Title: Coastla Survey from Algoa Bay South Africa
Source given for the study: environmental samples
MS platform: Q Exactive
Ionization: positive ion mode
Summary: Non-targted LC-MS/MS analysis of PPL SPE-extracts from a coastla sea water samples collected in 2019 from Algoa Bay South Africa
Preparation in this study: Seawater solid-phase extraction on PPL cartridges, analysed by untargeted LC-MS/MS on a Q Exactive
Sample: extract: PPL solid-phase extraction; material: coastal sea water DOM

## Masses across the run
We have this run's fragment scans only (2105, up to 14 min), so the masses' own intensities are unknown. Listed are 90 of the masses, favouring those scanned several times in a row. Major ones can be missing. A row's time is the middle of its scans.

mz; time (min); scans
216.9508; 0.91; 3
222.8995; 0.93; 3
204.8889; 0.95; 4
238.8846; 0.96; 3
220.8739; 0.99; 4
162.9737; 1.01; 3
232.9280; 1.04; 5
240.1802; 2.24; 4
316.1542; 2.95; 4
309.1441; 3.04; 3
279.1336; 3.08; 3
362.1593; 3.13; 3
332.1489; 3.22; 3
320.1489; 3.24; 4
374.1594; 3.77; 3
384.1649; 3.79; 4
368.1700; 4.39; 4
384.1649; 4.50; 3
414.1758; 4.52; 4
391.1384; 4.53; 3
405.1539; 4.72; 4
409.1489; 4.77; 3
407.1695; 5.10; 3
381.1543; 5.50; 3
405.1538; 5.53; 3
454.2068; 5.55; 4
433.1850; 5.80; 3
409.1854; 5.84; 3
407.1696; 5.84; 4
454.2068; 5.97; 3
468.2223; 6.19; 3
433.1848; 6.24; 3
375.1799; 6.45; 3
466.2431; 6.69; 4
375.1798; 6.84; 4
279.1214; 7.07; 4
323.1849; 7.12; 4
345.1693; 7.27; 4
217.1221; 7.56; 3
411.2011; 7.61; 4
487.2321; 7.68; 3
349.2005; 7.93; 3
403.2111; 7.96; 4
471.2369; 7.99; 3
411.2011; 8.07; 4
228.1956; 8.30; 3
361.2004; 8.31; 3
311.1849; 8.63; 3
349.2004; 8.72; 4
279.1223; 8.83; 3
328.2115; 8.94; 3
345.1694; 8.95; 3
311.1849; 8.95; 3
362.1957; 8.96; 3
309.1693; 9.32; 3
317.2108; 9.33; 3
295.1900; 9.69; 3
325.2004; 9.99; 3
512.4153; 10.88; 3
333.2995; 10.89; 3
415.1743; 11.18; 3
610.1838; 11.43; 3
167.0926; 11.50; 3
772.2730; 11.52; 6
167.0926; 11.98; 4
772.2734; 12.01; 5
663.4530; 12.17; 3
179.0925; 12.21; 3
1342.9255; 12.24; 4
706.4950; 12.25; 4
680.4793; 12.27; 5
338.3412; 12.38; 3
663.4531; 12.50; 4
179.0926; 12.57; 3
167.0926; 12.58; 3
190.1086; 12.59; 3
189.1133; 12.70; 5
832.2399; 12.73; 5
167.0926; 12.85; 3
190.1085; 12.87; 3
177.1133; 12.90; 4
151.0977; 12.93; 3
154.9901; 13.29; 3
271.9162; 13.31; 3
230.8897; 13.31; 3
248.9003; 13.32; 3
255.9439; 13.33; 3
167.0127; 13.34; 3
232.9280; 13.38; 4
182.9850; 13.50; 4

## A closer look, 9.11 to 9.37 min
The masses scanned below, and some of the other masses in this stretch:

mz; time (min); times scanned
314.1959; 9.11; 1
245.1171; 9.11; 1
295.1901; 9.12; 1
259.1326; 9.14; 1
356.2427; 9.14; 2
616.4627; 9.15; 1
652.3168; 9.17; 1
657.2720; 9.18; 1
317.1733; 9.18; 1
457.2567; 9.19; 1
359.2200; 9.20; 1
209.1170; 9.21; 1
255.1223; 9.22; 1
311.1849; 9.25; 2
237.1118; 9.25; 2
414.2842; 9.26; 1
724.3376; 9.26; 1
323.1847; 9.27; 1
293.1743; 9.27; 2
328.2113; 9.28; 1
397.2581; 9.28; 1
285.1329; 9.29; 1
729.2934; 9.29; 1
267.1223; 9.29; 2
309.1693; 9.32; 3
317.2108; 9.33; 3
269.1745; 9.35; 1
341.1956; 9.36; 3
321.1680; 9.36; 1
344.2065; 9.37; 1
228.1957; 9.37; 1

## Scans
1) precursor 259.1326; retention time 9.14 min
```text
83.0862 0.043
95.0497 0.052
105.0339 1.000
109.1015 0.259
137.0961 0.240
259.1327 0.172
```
Ion formula C16H19O3+; adduct and structure open. Confidence 1.00.
Fragment ions:
- m/z 259.1327 C16H19O3+ (precursor)
- m/z 137.0961 C9H13O+
- m/z 109.1015 C8H13+
- m/z 105.0339 C7H5O+
- m/z 95.0497 C6H7O+
- m/z 83.0862 C6H11+

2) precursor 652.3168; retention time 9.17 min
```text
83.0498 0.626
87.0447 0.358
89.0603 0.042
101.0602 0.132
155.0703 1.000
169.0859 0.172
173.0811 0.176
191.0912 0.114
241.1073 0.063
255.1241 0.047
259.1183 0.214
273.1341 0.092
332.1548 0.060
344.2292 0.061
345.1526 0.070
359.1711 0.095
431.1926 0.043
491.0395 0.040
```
C29H50NO15+; most likely C29H46O15 as [M+NH4]+. No structure assigned. Confidence 0.98.
Fragment ions:
- m/z 431.1926 C20H31O10+
- m/z 359.1711 C17H27O8+
- m/z 332.1548 C11H26NO10+
- m/z 273.1341 C13H21O6+
- m/z 259.1183 C12H19O6+
- m/z 255.1241 C13H19O5+
- m/z 241.1073 C12H17O5+
- m/z 191.0912 C8H15O5+
- m/z 173.0811 C8H13O4+
- m/z 169.0859 C9H13O3+
- m/z 155.0703 C8H11O3+
- m/z 101.0602 C5H9O2+
- m/z 89.0603 C4H9O2+
- m/z 87.0447 C4H7O2+
- m/z 83.0498 C5H7O+

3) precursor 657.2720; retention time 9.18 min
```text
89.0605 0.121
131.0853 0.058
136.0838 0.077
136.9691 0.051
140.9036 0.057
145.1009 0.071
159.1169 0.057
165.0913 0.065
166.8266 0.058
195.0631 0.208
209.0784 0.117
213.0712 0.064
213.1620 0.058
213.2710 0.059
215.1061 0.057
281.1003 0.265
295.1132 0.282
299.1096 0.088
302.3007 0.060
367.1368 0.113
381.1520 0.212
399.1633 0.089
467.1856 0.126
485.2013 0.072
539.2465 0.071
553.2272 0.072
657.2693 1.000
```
Elutes with scan 2, and the two masses fit one molecule, C29H46O15, as [M+NH4]+ there and [M+Na]+ here. Without that clue: By mass alone: 159.1169 C12H15+, 145.1009 C11H13+, 131.0853 C10H11+.

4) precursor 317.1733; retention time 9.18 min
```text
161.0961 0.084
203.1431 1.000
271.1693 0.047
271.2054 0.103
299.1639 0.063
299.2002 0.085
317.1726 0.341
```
Tentative composition C19H25O4+. A better scan would help confirm this. Confidence 0.83.
Fragment ions:
- m/z 317.1726 C19H25O4+ (precursor)
- m/z 299.1639 C19H23O3+
- m/z 271.1693 C18H23O2+
- m/z 203.1431 C14H19O+
- m/z 161.0961 C11H13O+

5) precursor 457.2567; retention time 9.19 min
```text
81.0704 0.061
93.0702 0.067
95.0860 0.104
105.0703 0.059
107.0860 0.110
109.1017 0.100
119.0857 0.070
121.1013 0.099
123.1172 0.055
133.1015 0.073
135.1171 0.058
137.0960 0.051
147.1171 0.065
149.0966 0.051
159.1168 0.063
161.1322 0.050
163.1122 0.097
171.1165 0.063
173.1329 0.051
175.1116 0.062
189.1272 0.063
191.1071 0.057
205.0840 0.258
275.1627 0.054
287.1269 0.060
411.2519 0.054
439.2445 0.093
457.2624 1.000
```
Losses from the precursor: CH2O2 to 411.2519. By mass alone: 173.1329 C13H17+, 163.1122 C11H15O+, 159.1168 C12H15+, 149.0966 C10H13O+, 147.1171 C11H15+, 137.0960 C9H13O+, 135.1171 C10H15+, 133.1015 C10H13+, 123.1172 C9H15+, 121.1013 C9H13+, 119.0857 C9H11+, 109.1017 C8H13+, 107.0860 C8H11+, 105.0703 C8H9+, 95.0860 C7H11+, 93.0702 C7H9+, 81.0704 C6H9+.

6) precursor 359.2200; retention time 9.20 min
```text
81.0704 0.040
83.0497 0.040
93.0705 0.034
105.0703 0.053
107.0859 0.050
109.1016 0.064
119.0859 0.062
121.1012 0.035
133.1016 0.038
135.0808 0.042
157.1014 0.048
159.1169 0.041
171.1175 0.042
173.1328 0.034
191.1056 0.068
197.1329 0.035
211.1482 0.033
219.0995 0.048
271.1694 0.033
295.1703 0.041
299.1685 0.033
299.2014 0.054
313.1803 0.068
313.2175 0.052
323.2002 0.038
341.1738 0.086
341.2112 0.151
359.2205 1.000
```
Tentative composition C20H32NaO4+. A better scan would help confirm this. Confidence 0.62.
Fragment ions:
- m/z 359.2205 C20H32NaO4+ (precursor)
- m/z 299.2014 C20H27O2+
- m/z 271.1694 C18H23O2+
- m/z 219.0995 C11H16NaO3+
- m/z 197.1329 C15H17+
- m/z 191.1056 C10H16NaO2+
- m/z 173.1328 C13H17+
- m/z 171.1175 C13H15+
- m/z 159.1169 C12H15+
- m/z 157.1014 C12H13+
- m/z 133.1016 C10H13+
- m/z 121.1012 C9H13+
- m/z 119.0859 C9H11+
- m/z 109.1016 C8H13+
- m/z 107.0859 C8H11+
- m/z 105.0703 C8H9+
- m/z 93.0705 C7H9+
- m/z 83.0497 C5H7O+
- m/z 81.0704 C6H9+

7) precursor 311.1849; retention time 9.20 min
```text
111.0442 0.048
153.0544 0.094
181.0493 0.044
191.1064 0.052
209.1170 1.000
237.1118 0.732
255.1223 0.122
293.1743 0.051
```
Tentative composition C17H27O5+. Confidence 0.83.
Fragment ions:
- m/z 293.1743 C17H25O4+
- m/z 255.1223 C13H19O5+
- m/z 237.1118 C13H17O4+
- m/z 209.1170 C12H17O3+
- m/z 191.1064 C12H15O2+
- m/z 181.0493 C9H9O4+
- m/z 153.0544 C8H9O3+
- m/z 111.0442 C6H7O2+

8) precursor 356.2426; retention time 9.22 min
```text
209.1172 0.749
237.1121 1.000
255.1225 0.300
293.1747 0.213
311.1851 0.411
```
C19H34NO5+; most likely C19H30O5 as [M+NH4]+. No structure assigned. Confidence 0.87.
Fragment ions:
- m/z 311.1851 C17H27O5+
- m/z 293.1747 C17H25O4+
- m/z 255.1225 C13H19O5+
- m/z 209.1172 C12H17O3+

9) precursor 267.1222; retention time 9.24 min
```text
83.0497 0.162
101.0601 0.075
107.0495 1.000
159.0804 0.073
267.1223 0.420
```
Ion formula C14H19O5+; adduct and structure open. Confidence 0.99.
Fragment ions:
- m/z 267.1223 C14H19O5+ (precursor)
- m/z 159.0804 C11H11O+
- m/z 107.0495 C7H7O+
- m/z 101.0601 C5H9O2+
- m/z 83.0497 C5H7O+

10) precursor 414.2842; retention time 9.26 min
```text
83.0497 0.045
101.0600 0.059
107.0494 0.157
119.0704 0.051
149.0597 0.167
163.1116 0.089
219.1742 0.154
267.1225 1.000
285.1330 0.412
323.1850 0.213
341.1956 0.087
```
Ion formula C22H40NO6+; adduct and structure open. Much of the strong signal is not assigned to this ion.

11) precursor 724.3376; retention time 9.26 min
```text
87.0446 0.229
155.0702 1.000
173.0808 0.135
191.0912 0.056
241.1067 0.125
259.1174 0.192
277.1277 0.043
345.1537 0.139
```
C32H54NO17+; most likely C32H50O17 as [M+NH4]+. No structure assigned. Confidence 1.00.
Candidates for C32H50O17 [M+NH4]+, with the chance of each:
- CC(O)CC(=O)OC(C)CC(=O)OC(C)CC(=O)OC(C)CC(=O)OC(C)CC(=O)OC(C)CC(=O)OC(C)CC(=O)OC(C)CC(=O)O (in silico): 0.24
- none of these: 0.76
Fragment ions:
- m/z 277.1277 C12H21O7+
- m/z 259.1174 C12H19O6+
- m/z 241.1067 C12H17O5+
- m/z 191.0912 C8H15O5+
- m/z 173.0808 C8H13O4+
- m/z 155.0702 C8H11O3+
- m/z 87.0446 C4H7O2+

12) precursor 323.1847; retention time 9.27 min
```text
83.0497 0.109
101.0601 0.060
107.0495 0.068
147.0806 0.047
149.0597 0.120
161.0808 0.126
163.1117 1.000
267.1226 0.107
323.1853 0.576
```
Tentative composition C18H27O5+. Confidence 0.60.
Candidates for C18H26O5 [M+H]+, with the chance of each:
- CC(C)(C)c1cc(CCC(=O)OCC2(CO)COC2)ccc1O (in silico): 0.14
- none of these: 0.86
Fragment ions:
- m/z 323.1853 C18H27O5+ (precursor)
- m/z 267.1226 C14H19O5+
- m/z 163.1117 C11H15O+
- m/z 161.0808 C7H13O4+
- m/z 149.0597 C9H9O2+
- m/z 147.0806 C10H11O+
- m/z 107.0495 C7H7O+
- m/z 101.0601 C5H9O2+
- m/z 83.0497 C5H7O+

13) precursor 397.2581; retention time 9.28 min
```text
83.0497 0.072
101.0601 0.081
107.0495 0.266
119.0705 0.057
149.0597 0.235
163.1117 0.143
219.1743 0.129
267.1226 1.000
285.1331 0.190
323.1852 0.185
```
[M+H]+ of C22H36O6, probably CC(C)(C)c1cc(CCC(=O)OCC(CO)(CO)CO)cc(C(C)(C)C)c1O. Confidence 0.71.
Candidates for C22H36O6 [M+H]+, with the chance of each:
- CC(C)(C)c1cc(CCC(=O)OCC(CO)(CO)CO)cc(C(C)(C)C)c1O: 0.71
- CC(C)(C)c1cc(CCC(=O)C(O)C(CO)(CO)CO)cc(C(C)(C)C)c1O: 0.03
- none of these: 0.26
Fragment ions:
- m/z 323.1852 C18H27O5+
- m/z 285.1331 C14H21O6+
- m/z 267.1226 C14H19O5+
- m/z 219.1743 C15H23O+
- m/z 163.1117 C11H15O+
- m/z 149.0597 C9H9O2+
- m/z 119.0705 C5H11O3+
- m/z 107.0495 C7H7O+ hydroxybenzyl
- m/z 101.0601 C5H9O2+
- m/z 83.0497 C5H7O+

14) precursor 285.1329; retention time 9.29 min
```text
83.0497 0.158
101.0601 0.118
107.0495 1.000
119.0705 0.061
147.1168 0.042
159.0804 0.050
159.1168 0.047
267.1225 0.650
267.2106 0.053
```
Ion formula C14H21O6+; adduct and structure open. Confidence 1.00.
Fragment ions:
- m/z 267.1225 C14H19O5+
- m/z 159.1168 C12H15+
- m/z 159.0804 C11H11O+
- m/z 147.1168 C11H15+
- m/z 119.0705 C5H11O3+
- m/z 107.0495 C7H7O+
- m/z 101.0601 C5H9O2+
- m/z 83.0497 C5H7O+

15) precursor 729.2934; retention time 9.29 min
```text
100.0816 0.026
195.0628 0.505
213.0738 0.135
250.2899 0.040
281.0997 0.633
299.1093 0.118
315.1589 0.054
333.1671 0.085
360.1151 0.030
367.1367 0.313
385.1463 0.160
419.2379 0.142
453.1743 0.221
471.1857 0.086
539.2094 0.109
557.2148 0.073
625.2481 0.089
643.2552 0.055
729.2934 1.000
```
Appears at about the same time as scan 11, and the two masses fit one molecule, C32H50O17, as [M+NH4]+ there and [M+Na]+ here. The ion is then C32H50NaO17+.
Candidates for C32H50O17 [M+Na]+, with the chance of each:
- CC(O)CC(=O)OC(C)CC(=O)OC(C)CC(=O)OC(C)CC(=O)OC(C)CC(=O)OC(C)CC(=O)OC(C)CC(=O)OC(C)CC(=O)O (in silico): 0.23
- none of these: 0.77
Fragment ions:
- m/z 729.2934 C32H50NaO17+ (precursor)
- m/z 539.2094 C24H36NaO12+
- m/z 453.1743 C20H30NaO10+
- m/z 385.1463 C16H26NaO9+
- m/z 367.1367 C16H24NaO8+
- m/z 333.1671 C17H26NaO5+
- m/z 315.1589 C19H23O4+
- m/z 281.0997 C12H18NaO6+
- m/z 213.0738 C8H14NaO5+
- m/z 195.0628 C8H12NaO4+

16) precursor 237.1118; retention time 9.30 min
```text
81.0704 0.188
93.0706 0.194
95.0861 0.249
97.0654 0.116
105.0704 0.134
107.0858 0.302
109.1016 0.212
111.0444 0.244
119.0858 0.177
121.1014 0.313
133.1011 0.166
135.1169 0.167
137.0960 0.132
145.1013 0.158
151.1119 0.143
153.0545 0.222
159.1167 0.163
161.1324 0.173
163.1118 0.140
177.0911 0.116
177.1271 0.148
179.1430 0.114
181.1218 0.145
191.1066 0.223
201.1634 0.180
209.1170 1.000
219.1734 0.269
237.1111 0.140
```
Ion formula C13H17O4+; adduct and structure open. Confidence 0.99.
Fragment ions:
- m/z 237.1111 C13H17O4+ (precursor)
- m/z 209.1170 C12H17O3+
- m/z 191.1066 C12H15O2+
- m/z 181.1218 C11H17O2+
- m/z 177.0911 C11H13O2+
- m/z 163.1118 C11H15O+
- m/z 159.1167 C12H15+
- m/z 153.0545 C8H9O3+
- m/z 151.1119 C10H15O+
- m/z 145.1013 C11H13+
- m/z 137.0960 C9H13O+
- m/z 135.1169 C10H15+
- m/z 133.1011 C10H13+
- m/z 121.1014 C9H13+
- m/z 119.0858 C9H11+
- m/z 111.0444 C6H7O2+
- m/z 109.1016 C8H13+
- m/z 107.0858 C8H11+
- m/z 105.0704 C8H9+
- m/z 97.0654 C6H9O+
- m/z 95.0861 C7H11+
- m/z 93.0706 C7H9+
- m/z 81.0704 C6H9+

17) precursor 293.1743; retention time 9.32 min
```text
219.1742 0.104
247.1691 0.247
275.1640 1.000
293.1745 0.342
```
C17H25O4+; most likely C17H24O4 as [M+H]+. No structure assigned. Confidence 0.86.
Fragment ions:
- m/z 293.1745 C17H25O4+ (precursor)
- m/z 275.1640 C17H23O3+
- m/z 247.1691 C16H23O2+
- m/z 219.1742 C15H23O+

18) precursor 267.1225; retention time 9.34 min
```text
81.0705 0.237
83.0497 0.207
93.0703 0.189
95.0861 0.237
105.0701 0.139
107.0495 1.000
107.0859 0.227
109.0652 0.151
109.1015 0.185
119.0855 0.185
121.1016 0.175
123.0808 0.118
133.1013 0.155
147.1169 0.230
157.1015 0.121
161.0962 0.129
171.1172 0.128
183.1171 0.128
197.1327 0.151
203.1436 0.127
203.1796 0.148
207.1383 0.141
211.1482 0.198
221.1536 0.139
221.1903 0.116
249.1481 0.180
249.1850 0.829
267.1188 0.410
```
Ion formula C14H19O5+; adduct and structure open. Confidence 0.99.
Fragment ions:
- m/z 171.1172 C13H15+
- m/z 161.0962 C11H13O+
- m/z 157.1015 C12H13+
- m/z 147.1169 C11H15+
- m/z 133.1013 C10H13+
- m/z 123.0808 C8H11O+
- m/z 121.1016 C9H13+
- m/z 119.0855 C9H11+
- m/z 109.1015 C8H13+
- m/z 109.0652 C7H9O+
- m/z 107.0859 C8H11+
- m/z 107.0495 C7H7O+
- m/z 105.0701 C8H9+
- m/z 95.0861 C7H11+
- m/z 93.0703 C7H9+
- m/z 83.0497 C5H7O+
- m/z 81.0705 C6H9+

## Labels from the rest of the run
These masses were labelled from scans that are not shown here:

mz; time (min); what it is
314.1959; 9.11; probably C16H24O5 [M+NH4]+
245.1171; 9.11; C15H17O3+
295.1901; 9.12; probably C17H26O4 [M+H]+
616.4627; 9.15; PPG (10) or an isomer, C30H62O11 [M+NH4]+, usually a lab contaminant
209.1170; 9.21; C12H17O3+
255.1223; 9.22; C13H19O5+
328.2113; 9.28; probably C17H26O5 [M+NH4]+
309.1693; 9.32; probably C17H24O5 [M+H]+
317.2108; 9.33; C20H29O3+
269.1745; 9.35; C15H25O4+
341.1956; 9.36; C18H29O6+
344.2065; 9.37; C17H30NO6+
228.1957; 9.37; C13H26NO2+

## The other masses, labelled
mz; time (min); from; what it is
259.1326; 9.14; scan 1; C16H19O3+
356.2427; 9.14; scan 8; probably C19H30O5 [M+NH4]+
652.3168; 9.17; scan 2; probably C29H46O15 [M+NH4]+
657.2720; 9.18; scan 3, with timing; probably [M+Na]+ of the molecule that gives 652.3168 (C29H46O15)
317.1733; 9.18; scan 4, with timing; tentatively C19H25O4+, though it may just be [M+Na]+ of the molecule that gives 295.1901 (C17H26O4)
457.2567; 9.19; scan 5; unknown
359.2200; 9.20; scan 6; tentatively C20H32NaO4+
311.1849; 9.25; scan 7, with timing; probably [M+H]+ of the molecule that gives 328.2113 (C17H26O5)
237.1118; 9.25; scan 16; C13H17O4+
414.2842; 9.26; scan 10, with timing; probably [M+NH4]+ of the molecule that gives 397.2581 (C22H36O6), usually a lab contaminant
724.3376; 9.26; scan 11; probably C32H50O17 [M+NH4]+
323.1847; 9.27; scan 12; tentatively C18H27O5+
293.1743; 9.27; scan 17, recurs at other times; probably C17H24O4 [M+H]+ (perhaps background, or a peak's tail)
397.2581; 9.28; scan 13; likely CC(C)(C)c1cc(CCC(=O)OCC(CO)(CO)CO)cc(C(C)(C)C)c1O, C22H36O6 [M+H]+, usually a lab contaminant
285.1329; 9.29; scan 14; C14H21O6+
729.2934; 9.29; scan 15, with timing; probably [M+Na]+ of the molecule that gives 724.3376 (C32H50O17)
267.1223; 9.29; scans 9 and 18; C14H19O5+
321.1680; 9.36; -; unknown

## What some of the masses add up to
- At 9.17 min, 2 masses probably come from one molecule, C29H46O15: 652.3168 [M+NH4]+ and 657.2720 [M+Na]+.
- At 9.26 min, 2 masses probably come from one molecule, C32H50O17: 724.3376 [M+NH4]+ and 729.2934 [M+Na]+.
- At 9.28 min, 2 masses probably come from one molecule, C17H26O5: 328.2113 [M+NH4]+ and 311.1849 [M+H]+.
- At 9.28 min, 2 masses probably come from one molecule, likely CC(C)(C)c1cc(CCC(=O)OCC(CO)(CO)CO)cc(C(C)(C)C)c1O (C22H36O6), usually a lab contaminant: 397.2581 [M+H]+ and 414.2842 [M+NH4]+.